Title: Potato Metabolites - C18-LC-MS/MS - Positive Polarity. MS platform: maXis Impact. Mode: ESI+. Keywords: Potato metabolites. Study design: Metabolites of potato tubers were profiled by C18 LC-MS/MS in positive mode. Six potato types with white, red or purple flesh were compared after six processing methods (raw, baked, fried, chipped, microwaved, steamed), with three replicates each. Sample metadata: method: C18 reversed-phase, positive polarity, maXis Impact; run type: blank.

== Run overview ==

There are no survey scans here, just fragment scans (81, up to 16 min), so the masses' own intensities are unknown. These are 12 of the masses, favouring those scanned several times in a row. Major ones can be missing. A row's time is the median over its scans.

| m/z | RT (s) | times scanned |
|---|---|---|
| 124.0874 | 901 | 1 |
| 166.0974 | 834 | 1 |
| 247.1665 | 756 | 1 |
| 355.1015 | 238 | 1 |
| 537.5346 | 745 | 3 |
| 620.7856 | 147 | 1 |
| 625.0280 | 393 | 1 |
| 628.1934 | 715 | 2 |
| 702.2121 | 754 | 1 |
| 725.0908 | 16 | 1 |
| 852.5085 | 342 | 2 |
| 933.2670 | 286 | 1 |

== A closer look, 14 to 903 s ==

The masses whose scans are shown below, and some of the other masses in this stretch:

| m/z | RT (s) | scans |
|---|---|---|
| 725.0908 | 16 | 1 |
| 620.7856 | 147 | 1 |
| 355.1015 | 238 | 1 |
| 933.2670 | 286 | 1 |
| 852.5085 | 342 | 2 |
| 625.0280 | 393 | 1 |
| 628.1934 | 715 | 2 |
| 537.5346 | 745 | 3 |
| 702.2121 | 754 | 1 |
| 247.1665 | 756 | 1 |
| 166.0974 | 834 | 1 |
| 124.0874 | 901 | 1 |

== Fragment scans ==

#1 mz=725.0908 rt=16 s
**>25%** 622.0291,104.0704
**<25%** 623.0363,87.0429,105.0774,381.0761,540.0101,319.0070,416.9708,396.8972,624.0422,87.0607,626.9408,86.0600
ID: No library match. Formula: undetermined. Small ions: 104.0704 C4H10NO2+, 87.0429 C4H7O2+.

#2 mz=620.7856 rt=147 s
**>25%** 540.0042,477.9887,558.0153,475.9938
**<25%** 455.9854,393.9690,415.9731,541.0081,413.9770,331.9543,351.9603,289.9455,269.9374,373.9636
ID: Likely inorganic or metal-containing ion. Confidence 0.80.

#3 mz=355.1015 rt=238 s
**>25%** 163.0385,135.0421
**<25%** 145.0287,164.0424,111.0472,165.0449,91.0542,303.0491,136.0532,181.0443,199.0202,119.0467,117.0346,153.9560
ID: Ion C16H19O9+, likely [M+H]+ of C16H18O9; structure open. Confidence 0.72. Likely class: Cinnamic acids and derivatives.
Structure candidates for C16H18O9 [M+H]+, most likely first: O=COC1(O)CC(O)C(O)C(OC(=O)C=Cc2ccc(O)c(O)c2)C1 (0.15); Chlorogenic Acid, O=C(C=Cc1ccc(O)c(O)c1)OC1CC(O)(C(=O)O)CC(O)C1O (0.06); other (0.79)
Peak assignments: 303.0491 C15H11O7+; 163.0385 C9H7O3+; 145.0287 C9H5O2+; 117.0346 C8H5O+; 91.0542 C7H7+

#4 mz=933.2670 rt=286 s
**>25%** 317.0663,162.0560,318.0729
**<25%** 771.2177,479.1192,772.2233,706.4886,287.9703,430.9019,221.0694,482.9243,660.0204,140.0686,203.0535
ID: Likely Petunidin-3-coumaroyl rutinoside-5-glucoside, COc1cc(-c2[o+]c3cc(O)cc(OC4OC(CO)C(O)C(O)C4O)c3cc2OC2OC(COC3OC(C)C(OC(=O)C=Cc4ccc(O)cc4)C(O)C3O)C(O)C(O)C2O)cc(O)c1O or a close isomer (C43H49O23, [M]+). Confidence 0.88. Likely class: Flavonoids.
Structure candidates, most likely first: Petunidin-3-coumaroyl rutinoside-5-glucoside, COc1cc(-c2[o+]c3cc(O)cc(OC4OC(CO)C(O)C(O)C4O)c3cc2OC2OC(COC3OC(C)C(OC(=O)C=Cc4ccc(O)cc4)C(O)C3O)C(O)C(O)C2O)cc(O)c1O as [M]+ (0.43); COc1cc(-c2[o+]c3cc(O)cc(OC4OC(CO)C(O)C(O)C4O)c3cc2OC2OC(COC3OC(C)C(O)C(O)C3O)C(O)C(OC(=O)C=Cc3ccc(O)cc3)C2O)cc(O)c1O as [M]+ (0.10); COc1cc(-c2[o+]c3cc(O)cc(OC4OC(O)C(O)C(O)C4CO)c3cc2OC2OC(COC3OC(C)C(OC(=O)C=Cc4ccc(O)cc4)C(O)C3O)C(O)C(O)C2O)cc(O)c1O as [M]+ (0.07); COc1cc(-c2oc3cc(=O)cc(OC4OC(CO)C(O)C(O)C4O)c-3cc2OC2OC(COC3OC(C)C(OC(=O)C=Cc4ccc(O)cc4)C(O)C3O)C(O)C(O)C2O)cc(O)c1O as [M+H]+ (0.04); other (0.36)
Peak assignments: 479.1192 C22H23O12+; 318.0729 C16H14O7+•; 317.0663 C16H13O7+; 203.0535 C8H11O6+

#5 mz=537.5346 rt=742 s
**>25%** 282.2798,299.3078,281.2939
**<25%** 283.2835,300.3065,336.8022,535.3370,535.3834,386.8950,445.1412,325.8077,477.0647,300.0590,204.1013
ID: Ion C34H69N2O2+, likely [M+H]+ of C34H68N2O2; structure open. A better scan would help confirm this. Confidence 0.71.
Structure candidates for C34H68N2O2 [M+H]+, most likely first: N-[2-(hexadecanoylamino)ethyl]hexadecanamide, CCCCCCCCCCCCCCCC(=O)NCCNC(=O)CCCCCCCCCCCCCCC (0.23); 2-hexyl-N-[2-(2-hexyldecanoylamino)ethyl]decanamide, CCCCCCCCC(CCCCCC)C(=O)NCCNC(=O)C(CCCCCC)CCCCCCCC (0.04); other (0.73)
Peak assignments: 282.2798 C18H36NO+; 281.2939 C18H37N2+

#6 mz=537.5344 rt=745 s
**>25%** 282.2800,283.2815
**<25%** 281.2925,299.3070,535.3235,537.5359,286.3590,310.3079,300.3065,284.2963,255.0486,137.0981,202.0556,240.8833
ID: Ion C34H69N2O2+, likely [M+H]+ of C34H68N2O2; structure open. A better scan would help confirm this. Confidence 0.76.
Structure candidates for C34H68N2O2 [M+H]+, most likely first: N-[2-(hexadecanoylamino)ethyl]hexadecanamide, CCCCCCCCCCCCCCCC(=O)NCCNC(=O)CCCCCCCCCCCCCCC (0.32); 2-hexyl-N-[2-(2-hexyldecanoylamino)ethyl]decanamide, CCCCCCCCC(CCCCCC)C(=O)NCCNC(=O)C(CCCCCC)CCCCCCCC (0.04); other (0.64)
Peak assignments: 537.5359 C34H69N2O2+ (precursor); 310.3079 C20H40NO+; 299.3070 C18H39N2O+; 284.2963 C18H38NO+; 282.2800 C18H36NO+

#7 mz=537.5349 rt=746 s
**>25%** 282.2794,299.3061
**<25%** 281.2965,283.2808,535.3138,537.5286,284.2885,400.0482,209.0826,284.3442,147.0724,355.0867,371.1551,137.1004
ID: Ion C34H69N2O2+, likely [M+H]+ of C34H68N2O2; structure open. A better scan would help confirm this. Confidence 0.71.
Structure candidates for C34H68N2O2 [M+H]+, most likely first: N-[2-(hexadecanoylamino)ethyl]hexadecanamide, CCCCCCCCCCCCCCCC(=O)NCCNC(=O)CCCCCCCCCCCCCCC (0.18); other (0.82)
Peak assignments: 537.5286 C34H69N2O2+ (precursor); 299.3061 C18H39N2O+; 282.2794 C18H36NO+; 281.2965 C18H37N2+

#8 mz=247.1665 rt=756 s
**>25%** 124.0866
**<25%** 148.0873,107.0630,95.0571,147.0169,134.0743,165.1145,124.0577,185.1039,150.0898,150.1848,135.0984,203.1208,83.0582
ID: Ion formula C12H19N6+; adduct and structure open. A better scan would help confirm this. Confidence 0.94.
Peak assignments: 165.1145 C8H13N4+; 148.0873 C8H10N3+; 124.0866 C6H10N3+

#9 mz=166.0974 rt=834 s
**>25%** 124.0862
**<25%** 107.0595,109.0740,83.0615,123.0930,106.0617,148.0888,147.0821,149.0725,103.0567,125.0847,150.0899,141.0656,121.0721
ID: Best ion formula, uncertain: C8H12N3O+. A better scan would help confirm this. Confidence 0.71.
Peak assignments: 124.0862 C6H10N3+; 107.0595 C6H7N2+; 83.0615 C4H7N2+

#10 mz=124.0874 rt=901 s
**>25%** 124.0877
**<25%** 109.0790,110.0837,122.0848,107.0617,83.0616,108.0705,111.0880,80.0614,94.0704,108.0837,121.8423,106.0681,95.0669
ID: Best ion formula, uncertain: C6H10N3+.

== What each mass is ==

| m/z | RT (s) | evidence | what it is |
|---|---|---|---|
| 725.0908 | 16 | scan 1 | unlabelled |
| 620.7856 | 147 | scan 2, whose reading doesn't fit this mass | unlabelled |
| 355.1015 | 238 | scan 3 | probably C16H18O9 [M+H]+ |
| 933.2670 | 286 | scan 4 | likely Petunidin-3-coumaroyl rutinoside-5-glucoside or an isomer, C43H49O23 [M]+ |
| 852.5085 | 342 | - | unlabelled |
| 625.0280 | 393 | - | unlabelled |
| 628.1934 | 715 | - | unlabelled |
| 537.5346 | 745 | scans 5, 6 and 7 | probably C34H68N2O2 [M+H]+ |
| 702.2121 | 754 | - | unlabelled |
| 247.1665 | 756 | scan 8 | probably C12H19N6+ |
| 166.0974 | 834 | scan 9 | tentatively C8H12N3O+ |
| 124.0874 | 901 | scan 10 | tentatively C6H10N3+ |